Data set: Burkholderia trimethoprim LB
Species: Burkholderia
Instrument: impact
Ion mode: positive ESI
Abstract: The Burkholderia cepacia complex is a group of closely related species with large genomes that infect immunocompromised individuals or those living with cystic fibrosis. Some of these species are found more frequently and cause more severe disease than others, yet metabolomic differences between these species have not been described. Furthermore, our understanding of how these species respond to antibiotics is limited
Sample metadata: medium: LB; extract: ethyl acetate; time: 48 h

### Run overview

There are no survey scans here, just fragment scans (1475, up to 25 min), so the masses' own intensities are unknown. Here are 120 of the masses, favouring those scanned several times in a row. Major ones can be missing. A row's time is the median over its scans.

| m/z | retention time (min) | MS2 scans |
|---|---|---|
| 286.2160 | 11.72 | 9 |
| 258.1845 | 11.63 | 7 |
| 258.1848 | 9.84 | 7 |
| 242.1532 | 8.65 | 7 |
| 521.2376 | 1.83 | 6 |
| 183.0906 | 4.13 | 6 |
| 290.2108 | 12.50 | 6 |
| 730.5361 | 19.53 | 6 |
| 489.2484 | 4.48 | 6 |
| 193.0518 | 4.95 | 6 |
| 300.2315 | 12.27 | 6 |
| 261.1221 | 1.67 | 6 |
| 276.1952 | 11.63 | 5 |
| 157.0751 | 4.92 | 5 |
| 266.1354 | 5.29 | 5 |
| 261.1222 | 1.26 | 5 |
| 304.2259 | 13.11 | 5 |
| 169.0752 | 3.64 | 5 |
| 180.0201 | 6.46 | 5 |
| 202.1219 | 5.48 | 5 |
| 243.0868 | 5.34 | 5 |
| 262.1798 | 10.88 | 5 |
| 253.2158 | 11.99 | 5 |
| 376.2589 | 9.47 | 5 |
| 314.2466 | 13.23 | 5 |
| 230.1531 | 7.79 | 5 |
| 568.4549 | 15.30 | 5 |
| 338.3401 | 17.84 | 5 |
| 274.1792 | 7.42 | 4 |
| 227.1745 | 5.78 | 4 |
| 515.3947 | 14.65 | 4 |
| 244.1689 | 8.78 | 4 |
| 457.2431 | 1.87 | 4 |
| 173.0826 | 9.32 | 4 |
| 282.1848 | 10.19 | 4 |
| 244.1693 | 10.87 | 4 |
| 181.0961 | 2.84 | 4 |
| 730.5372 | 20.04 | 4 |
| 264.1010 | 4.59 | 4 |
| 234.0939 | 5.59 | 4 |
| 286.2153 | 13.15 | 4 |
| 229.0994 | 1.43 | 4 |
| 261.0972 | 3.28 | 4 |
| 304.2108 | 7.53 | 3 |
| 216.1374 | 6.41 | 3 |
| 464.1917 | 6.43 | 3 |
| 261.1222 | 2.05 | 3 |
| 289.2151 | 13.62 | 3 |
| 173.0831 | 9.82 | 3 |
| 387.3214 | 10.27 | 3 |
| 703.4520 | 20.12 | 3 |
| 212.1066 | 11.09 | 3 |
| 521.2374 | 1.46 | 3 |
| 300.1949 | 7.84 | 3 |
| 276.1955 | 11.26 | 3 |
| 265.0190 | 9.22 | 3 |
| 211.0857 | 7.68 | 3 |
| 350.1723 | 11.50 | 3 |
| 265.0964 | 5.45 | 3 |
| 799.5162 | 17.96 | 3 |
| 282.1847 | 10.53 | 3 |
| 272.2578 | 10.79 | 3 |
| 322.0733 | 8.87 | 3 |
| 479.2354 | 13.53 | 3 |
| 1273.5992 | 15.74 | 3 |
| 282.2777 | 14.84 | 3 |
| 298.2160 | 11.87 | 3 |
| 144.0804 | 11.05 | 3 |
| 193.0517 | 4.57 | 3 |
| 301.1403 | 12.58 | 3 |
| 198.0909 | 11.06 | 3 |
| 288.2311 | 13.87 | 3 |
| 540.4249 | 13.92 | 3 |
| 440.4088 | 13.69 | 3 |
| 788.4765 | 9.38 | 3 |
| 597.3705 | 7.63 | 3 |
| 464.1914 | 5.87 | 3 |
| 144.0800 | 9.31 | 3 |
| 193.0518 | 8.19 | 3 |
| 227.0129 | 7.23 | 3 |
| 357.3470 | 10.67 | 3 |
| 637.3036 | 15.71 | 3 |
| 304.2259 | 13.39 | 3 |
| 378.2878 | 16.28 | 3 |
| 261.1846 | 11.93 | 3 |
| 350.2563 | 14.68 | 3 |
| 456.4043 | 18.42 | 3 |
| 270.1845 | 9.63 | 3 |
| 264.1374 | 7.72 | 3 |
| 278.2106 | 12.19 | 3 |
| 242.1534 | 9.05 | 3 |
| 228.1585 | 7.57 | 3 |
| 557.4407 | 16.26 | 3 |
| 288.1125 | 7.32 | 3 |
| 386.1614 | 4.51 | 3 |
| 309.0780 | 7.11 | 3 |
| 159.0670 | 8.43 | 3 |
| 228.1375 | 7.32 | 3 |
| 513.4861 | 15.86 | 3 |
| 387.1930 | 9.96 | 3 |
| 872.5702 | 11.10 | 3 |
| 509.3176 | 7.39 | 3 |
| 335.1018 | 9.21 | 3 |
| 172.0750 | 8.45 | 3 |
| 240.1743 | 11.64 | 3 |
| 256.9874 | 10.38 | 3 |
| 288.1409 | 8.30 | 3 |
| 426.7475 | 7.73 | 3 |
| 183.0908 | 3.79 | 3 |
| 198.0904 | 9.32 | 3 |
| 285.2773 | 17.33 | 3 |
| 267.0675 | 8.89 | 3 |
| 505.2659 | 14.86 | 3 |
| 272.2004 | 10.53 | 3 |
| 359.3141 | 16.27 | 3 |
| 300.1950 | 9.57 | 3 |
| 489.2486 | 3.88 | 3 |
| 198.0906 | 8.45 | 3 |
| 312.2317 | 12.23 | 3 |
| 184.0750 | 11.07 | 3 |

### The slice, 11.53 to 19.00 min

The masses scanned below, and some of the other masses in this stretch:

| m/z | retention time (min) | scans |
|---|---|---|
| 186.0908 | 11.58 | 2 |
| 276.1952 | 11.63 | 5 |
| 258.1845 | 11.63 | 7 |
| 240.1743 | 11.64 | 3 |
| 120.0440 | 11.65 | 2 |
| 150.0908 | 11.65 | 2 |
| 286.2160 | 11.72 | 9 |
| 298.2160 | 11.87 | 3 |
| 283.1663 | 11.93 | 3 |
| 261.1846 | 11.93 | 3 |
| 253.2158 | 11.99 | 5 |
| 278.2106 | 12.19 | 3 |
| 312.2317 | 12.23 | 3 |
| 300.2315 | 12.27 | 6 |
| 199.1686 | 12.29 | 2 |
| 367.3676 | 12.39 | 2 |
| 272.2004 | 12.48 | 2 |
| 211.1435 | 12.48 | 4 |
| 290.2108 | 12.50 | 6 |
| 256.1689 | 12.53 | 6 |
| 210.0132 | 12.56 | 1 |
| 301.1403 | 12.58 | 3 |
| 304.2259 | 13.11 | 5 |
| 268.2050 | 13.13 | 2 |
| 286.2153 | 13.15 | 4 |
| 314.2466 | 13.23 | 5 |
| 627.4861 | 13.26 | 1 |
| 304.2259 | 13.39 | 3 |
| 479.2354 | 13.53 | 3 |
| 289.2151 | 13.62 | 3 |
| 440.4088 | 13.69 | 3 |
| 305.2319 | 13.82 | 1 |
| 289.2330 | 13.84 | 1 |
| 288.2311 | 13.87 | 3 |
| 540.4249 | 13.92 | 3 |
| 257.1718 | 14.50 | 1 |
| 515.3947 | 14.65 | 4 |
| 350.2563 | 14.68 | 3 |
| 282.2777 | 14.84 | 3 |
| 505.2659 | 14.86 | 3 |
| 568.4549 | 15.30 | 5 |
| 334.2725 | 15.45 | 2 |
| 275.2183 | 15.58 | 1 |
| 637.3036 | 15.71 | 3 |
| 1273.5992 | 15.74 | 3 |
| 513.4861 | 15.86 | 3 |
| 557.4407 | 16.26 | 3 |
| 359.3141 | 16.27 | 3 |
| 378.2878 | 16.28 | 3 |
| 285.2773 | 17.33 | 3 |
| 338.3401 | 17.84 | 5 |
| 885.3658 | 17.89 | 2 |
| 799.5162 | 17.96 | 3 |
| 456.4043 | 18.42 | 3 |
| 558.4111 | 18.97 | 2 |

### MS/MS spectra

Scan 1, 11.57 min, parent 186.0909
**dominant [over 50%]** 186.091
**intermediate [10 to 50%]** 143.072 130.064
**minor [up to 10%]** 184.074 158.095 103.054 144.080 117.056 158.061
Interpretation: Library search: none. No confident formula. Neutral losses: CO to 158.095, C2H2O to 144.080. Low-mass fragments fit 158.095 C11H12N+, 144.080 C10H10N+, 130.064 C9H8N+, 103.054 C8H7+. Often a marker: 130.064 (indole methylene); isomers are possible.

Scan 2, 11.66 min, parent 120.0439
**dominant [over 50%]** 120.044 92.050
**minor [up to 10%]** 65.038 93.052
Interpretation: Tentatively 2-Aminobenzoic acid, Nc1ccccc1C(=O)O (C7H7NO2, [M+H-H2O]+). Estimated probability 0.62.
Possible structures for C7H7NO2 [M+H-H2O]+ (probability): 2-Aminobenzoic acid, Nc1ccccc1C(=O)O 0.62 | other 0.38
Fragment ions: 65.038: C5H5+ loss of C2HNO | 92.050: C6H6N+ loss of CO | 120.044: precursor

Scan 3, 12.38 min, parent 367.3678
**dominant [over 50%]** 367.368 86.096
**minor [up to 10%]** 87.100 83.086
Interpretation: The ion is C23H47N2O+. Estimated probability 0.91.
Fragment ions: 83.086: C6H11+ | 86.096: C5H12N+ | 367.368: precursor

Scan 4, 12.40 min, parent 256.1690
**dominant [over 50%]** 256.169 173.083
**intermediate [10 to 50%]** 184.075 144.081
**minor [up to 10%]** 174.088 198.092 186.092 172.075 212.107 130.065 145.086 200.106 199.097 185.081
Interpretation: The ion is C17H22NO+. Estimated probability 1.00. Likely class: Quinolines and derivatives.
Fragment ions: 130.065: C9H8N+ | 144.081: C10H10N+ | 172.075: C11H10NO+ loss of C6H12 | 173.083: C11H11NO+• | 184.075: C12H10NO+ loss of C5H12 | 186.092: C12H12NO+ loss of C5H10 | 200.106: C13H14NO+ loss of C4H8 | 212.107: C14H14NO+ loss of C3H8 | 256.169: precursor

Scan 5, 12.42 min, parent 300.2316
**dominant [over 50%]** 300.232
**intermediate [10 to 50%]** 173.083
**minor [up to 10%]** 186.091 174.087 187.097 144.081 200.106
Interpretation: C20H30NO+; most likely C20H29NO as [M+H]+. No structure assigned. Estimated probability 0.95. Likely class: Quinolines and derivatives.
Possible structures for C20H29NO [M+H]+ (probability): 2-decyl-3-methyl-1H-quinolin-4-one, CCCCCCCCCCc1[nH]c2ccccc2c(=O)c1C (in silico) 0.19 | 2-Undecyl-4(1H)-quinolinone, CCCCCCCCCCCc1cc(=O)c2ccccc2[nH]1 0.04 | CCCCCCCCCCc1cc(OC)c2ccccc2n1 0.04 | 2-(6,7-dimethyloctyl)-3-methyl-1H-quinolin-4-one, Cc1c(CCCCCC(C)C(C)C)[nH]c2ccccc2c1=O 0.04 | 1-methyl-2-n-decylquinolin-4(1h)-one, CCCCCCCCCCc1cc(=O)c2ccccc2n1C 0.03 | other 0.66
Fragment ions: 144.081: C10H10N+ | 173.083: C11H11NO+• | 186.091: C12H12NO+ | 200.106: C13H14NO+ | 300.232: precursor

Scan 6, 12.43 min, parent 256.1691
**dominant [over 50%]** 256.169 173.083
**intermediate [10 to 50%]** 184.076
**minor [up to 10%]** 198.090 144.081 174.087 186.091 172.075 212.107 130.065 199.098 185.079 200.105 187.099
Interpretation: Neutral formula C17H21NO ([M+H]+); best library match 2-(2-Heptenyl)-3-methyl-4-quinolinol, SMILES CCCCC=CCc1[nH]c2ccccc2c(=O)c1C. Compound class: Quinolines and derivatives.
Fragment ions: 130.065: C9H8N+ | 144.081: C10H10N+ | 172.075: C11H10NO+ (piece *Cc1[nH]c2ccccc2c(=O)c1C) | 173.083: C11H11NO+• | 184.076: C12H10NO+ loss of C5H12 | 186.091: C12H12NO+ loss of C5H10 | 198.090: C13H12NO+ (piece *C=CCc1[nH]c2ccccc2c(=O)c1C) | 200.105: C13H14NO+ (piece *C=CCc1[nH]c2ccccc2c(=O)c1C) | 212.107: C14H14NO+ loss of C3H8 | 256.169: precursor

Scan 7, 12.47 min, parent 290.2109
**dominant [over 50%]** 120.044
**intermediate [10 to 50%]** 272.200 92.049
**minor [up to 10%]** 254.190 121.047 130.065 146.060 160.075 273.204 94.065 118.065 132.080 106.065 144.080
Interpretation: C18H28NO2+; most likely C18H27NO2 as [M+H]+. No structure assigned. Estimated probability 0.82.
Fragment ions: 92.049: C6H6N+ | 94.065: C6H8N+ | 120.044: C7H6NO+ | 130.065: C9H8N+ | 146.060: C9H8NO+ | 160.075: C10H10NO+ | 254.190: C18H24N+ loss of 2 H2O | 272.200: C18H26NO+ loss of H2O

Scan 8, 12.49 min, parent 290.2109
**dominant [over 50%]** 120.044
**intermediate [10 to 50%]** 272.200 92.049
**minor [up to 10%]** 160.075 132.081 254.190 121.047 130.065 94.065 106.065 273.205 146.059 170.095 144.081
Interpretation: C18H28NO2+; most likely C18H27NO2 as [M+H]+. No structure assigned. Estimated probability 0.82.
Fragment ions: 92.049: C6H6N+ | 94.065: C6H8N+ | 106.065: C7H8N+ | 120.044: C7H6NO+ | 130.065: C9H8N+ | 132.081: C9H10N+ | 160.075: C10H10NO+ | 254.190: C18H24N+ loss of 2 H2O | 272.200: C18H26NO+ loss of H2O

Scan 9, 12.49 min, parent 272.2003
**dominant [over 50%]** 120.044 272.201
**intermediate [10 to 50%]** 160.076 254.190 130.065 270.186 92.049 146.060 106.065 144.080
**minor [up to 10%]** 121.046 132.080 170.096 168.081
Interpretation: Appears at about the same time as scan 7, and the two masses fit one molecule, C18H27NO2, as [M+H]+ there and [M+H-H2O]+ here. So this ion is probably C18H26NO+.
Fragment ions: 92.049: C6H6N+ | 106.065: C7H8N+ | 120.044: C7H6NO+ | 130.065: C9H8N+ | 132.080: C9H10N+ | 144.080: C10H10N+ | 146.060: C9H8NO+ | 160.076: C10H10NO+ | 170.096: C12H12N+ | 254.190: C18H24N+ loss of H2O | 272.201: precursor

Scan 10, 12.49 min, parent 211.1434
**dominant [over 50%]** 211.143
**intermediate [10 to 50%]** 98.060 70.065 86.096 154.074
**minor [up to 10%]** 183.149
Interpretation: Tentative: Cyclo(proline-leucine) (C11H18N2O2, [M+H]+), CC(C)CC1NC(=O)C2CCCN2C1=O, or a close isomer. Belongs to Organic acids and derivatives / Carboxylic acids and derivatives.
Fragment ions: 70.065: C4H8N+ | 86.096: C5H12N+ | 98.060: C5H8NO+ | 154.074: C7H10N2O2+• | 183.149: C10H19N2O+ loss of CO | 211.143: precursor

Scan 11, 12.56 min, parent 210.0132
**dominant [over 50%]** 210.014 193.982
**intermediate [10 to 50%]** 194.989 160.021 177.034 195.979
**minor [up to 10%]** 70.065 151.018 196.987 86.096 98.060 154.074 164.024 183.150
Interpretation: C10H9ClNS+; most likely C10H8ClNS as [M+H]+. No structure assigned. Estimated probability 0.84.
Possible structures for C10H8ClNS [M+H]+ (probability): 4-chloro-8-methylsulfanylquinoline, CSc1cccc2c(Cl)ccnc12 0.06 | 7-chloro-4-methylsulfanylquinoline, CSc1ccnc2cc(Cl)ccc12 0.05 | other 0.89
Fragment ions: 151.018: C8H6ClN+• | 160.021: C9H6NS+ loss of CH3Cl | 177.034: C10H8ClN+• | 193.982: C9H5ClNS+ loss of CH4 | 194.989: C9H6ClNS+• | 210.014: precursor

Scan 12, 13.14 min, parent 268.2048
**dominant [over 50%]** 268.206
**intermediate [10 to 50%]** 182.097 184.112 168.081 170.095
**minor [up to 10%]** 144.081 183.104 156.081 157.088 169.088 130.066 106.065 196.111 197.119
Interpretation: The ion is C19H26N+. Estimated probability 0.98.
Fragment ions: 106.065: C7H8N+ | 156.081: C11H10N+ | 157.088: C11H11N+• | 168.081: C12H10N+ | 169.088: C12H11N+• | 170.095: C12H12N+ loss of C7H14 | 183.104: C13H13N+• | 184.112: C13H14N+ loss of C6H12 | 196.111: C14H14N+ loss of C5H12 | 197.119: C14H15N+• | 268.206: precursor

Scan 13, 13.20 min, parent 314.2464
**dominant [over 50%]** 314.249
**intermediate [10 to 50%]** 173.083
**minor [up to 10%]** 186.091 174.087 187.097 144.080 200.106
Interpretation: Tentatively 3-methyl-2-undecyl-1H-quinolin-4-one, CCCCCCCCCCCc1[nH]c2ccccc2c(=O)c1C or a related isomer (C21H31NO, [M+H]+). Estimated probability 0.60. Likely class: Quinolines and derivatives.
Fragment ions: 144.080: C10H10N+ | 173.083: C11H11NO+• | 186.091: C12H12NO+ | 200.106: C13H14NO+ | 314.249: precursor

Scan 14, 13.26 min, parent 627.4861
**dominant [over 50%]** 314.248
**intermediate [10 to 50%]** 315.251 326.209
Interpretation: Comes out with scan 13, and the two masses fit one molecule, C21H31NO, as [M+H]+ there and [2M+H]+ here. That would make the ion C42H63N2O2+.
Fragment ions: 314.248: C21H32NO+ | 326.209: C21H28NO2+

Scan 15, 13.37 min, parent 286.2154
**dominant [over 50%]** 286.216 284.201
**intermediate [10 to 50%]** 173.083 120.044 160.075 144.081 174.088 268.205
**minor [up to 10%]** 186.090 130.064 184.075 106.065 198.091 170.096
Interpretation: Level 3: C19H27NO | [M+H]+ | HMNQ or isomer | CCCCCCCCCc1[nH]c2ccccc2c(=O)c1C. Belongs to Organoheterocyclic compounds / Quinolines and derivatives.
Fragment ions: 130.064: C9H8N+ | 144.081: C10H10N+ | 160.075: C10H10NO+ | 173.083: C11H11NO+• | 186.090: C12H12NO+ | 286.216: precursor

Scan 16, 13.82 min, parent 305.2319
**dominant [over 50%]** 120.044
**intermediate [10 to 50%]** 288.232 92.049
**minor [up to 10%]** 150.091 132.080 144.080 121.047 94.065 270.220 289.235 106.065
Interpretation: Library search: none. No confident formula. Low-mass fragments fit 150.091 C9H12NO+, 144.080 C10H10N+, 132.080 C9H10N+, 94.065 C6H8N+, 92.049 C6H6N+.

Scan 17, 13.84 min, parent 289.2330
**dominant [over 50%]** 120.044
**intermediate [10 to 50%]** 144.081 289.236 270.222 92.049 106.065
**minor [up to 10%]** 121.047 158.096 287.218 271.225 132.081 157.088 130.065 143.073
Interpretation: Best ion formula, uncertain: C19H30NO+. The selected precursor is its M+1 isotope peak. Estimated probability 0.62.

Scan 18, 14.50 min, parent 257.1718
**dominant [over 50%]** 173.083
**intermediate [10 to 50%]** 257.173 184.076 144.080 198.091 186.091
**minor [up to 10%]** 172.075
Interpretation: The ion is C17H22NO+. Estimated probability 0.92. Likely class: Quinolines and derivatives. The selected precursor is its M+1 isotope peak.

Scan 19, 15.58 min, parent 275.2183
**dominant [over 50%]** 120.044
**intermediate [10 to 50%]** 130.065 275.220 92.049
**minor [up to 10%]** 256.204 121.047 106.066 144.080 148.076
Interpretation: The ion is C18H28NO+. The selected precursor is its M+1 isotope peak. Estimated probability 0.93.

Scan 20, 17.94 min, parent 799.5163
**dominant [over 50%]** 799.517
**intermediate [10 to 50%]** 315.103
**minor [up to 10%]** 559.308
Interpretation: C41H76NaO13+; most likely C41H76O13 as [M+Na]+. No structure assigned. This scan alone may not settle the call. Estimated probability 0.75.
Fragment ions: 315.103: C12H20NaO8+ | 799.517: precursor

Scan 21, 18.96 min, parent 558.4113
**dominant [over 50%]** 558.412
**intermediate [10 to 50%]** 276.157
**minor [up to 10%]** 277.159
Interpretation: Best ion formula, uncertain: C32H57NNaO5+. Estimated probability 0.72.

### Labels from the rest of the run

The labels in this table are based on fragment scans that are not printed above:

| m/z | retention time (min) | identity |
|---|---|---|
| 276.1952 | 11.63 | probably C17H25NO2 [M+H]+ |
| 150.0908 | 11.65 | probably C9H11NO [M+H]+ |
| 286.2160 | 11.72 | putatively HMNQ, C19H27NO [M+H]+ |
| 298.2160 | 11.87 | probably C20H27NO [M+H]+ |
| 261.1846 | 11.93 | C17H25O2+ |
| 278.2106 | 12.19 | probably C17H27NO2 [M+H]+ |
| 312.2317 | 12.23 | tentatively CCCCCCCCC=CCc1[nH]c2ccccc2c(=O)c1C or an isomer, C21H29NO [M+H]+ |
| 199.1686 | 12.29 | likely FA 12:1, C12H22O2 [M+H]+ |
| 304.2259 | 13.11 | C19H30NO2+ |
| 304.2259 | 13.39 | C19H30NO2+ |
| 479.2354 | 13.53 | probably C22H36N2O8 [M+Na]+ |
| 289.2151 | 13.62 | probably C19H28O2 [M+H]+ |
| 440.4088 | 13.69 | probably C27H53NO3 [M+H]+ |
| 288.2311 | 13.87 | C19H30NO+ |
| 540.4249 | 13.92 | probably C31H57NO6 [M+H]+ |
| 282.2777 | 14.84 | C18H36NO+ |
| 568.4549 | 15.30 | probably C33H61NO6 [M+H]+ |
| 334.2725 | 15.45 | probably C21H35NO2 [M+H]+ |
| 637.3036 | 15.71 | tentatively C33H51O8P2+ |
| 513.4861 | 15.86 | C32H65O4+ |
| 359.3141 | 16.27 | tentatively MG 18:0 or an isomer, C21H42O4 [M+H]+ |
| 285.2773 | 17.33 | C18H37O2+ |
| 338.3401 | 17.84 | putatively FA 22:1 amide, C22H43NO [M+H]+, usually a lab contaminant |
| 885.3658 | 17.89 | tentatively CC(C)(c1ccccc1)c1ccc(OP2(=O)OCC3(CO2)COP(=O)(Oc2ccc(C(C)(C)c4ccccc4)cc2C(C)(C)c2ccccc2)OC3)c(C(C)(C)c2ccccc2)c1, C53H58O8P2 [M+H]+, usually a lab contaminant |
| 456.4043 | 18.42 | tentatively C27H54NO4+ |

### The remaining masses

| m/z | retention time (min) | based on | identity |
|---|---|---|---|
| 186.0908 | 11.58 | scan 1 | unlabelled |
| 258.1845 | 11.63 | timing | probably [M+H-H2O]+ of the molecule that gives 276.1952 (C17H25NO2) |
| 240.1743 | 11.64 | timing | probably [M+H-2H2O]+ of the molecule that gives 276.1952 (C17H25NO2) |
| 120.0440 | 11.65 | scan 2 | tentatively 2-Aminobenzoic acid, C7H7NO2 [M+H-H2O]+ |
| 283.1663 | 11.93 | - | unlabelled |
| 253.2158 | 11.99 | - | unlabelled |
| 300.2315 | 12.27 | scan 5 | probably C20H29NO [M+H]+ |
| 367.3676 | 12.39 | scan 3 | C23H47N2O+ |
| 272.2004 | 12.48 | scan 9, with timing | probably [M+H-H2O]+ of the molecule that gives 290.2108 (C18H27NO2) |
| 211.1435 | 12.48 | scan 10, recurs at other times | tentatively Cyclo(proline-leucine) or an isomer, C11H18N2O2 [M+H]+ (perhaps background, or a peak's tail) |
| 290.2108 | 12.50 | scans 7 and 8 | probably C18H27NO2 [M+H]+ |
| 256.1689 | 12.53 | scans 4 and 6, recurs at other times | putatively 2-(2-Heptenyl)-3-methyl-4-quinolinol, C17H21NO [M+H]+ (perhaps background, or a peak's tail) |
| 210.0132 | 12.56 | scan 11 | probably C10H8ClNS [M+H]+ |
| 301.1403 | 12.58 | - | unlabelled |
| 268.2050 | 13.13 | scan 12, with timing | probably [M+H-H2O]+ of the molecule that gives 286.2153 (tentatively HMNQ or an isomer) |
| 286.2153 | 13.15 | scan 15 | tentatively HMNQ or an isomer, C19H27NO [M+H]+ |
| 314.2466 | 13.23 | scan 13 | tentatively 3-methyl-2-undecyl-1H-quinolin-4-one or an isomer, C21H31NO [M+H]+ |
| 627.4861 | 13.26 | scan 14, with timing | probably [2M+H]+ of the molecule that gives 314.2466 (tentatively 3-methyl-2-undecyl-1H-quinolin-4-one or an isomer) |
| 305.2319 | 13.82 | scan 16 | unlabelled |
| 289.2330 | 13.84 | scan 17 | perhaps an isotope peak of C19H30NO+ |
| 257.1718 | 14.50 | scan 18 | perhaps an isotope peak of C17H22NO+ |
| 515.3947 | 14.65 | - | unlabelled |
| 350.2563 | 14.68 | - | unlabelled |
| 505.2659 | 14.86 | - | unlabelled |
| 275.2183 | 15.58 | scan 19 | perhaps an isotope peak of C18H28NO+ |
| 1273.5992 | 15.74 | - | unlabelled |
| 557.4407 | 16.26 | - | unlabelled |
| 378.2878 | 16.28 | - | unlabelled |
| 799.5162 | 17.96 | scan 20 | probably C41H76O13 [M+Na]+ |
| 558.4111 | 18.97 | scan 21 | tentatively C32H57NNaO5+ |

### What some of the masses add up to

- At 11.63 min, 3 masses probably come from one molecule, C17H25NO2: 276.1952 [M+H]+, 258.1845 [M+H-H2O]+ and 240.1743 [M+H-2H2O]+.
- At 12.50 min, 2 masses probably come from one molecule, C18H27NO2: 290.2108 [M+H]+ and 272.2004 [M+H-H2O]+.
- At 13.15 min, 2 masses probably come from one molecule, tentatively HMNQ or an isomer (C19H27NO): 286.2153 [M+H]+ and 268.2050 [M+H-H2O]+.
- At 13.23 min, 2 masses probably come from one molecule, tentatively 3-methyl-2-undecyl-1H-quinolin-4-one or an isomer (C21H31NO): 314.2466 [M+H]+ and 627.4861 [2M+H]+.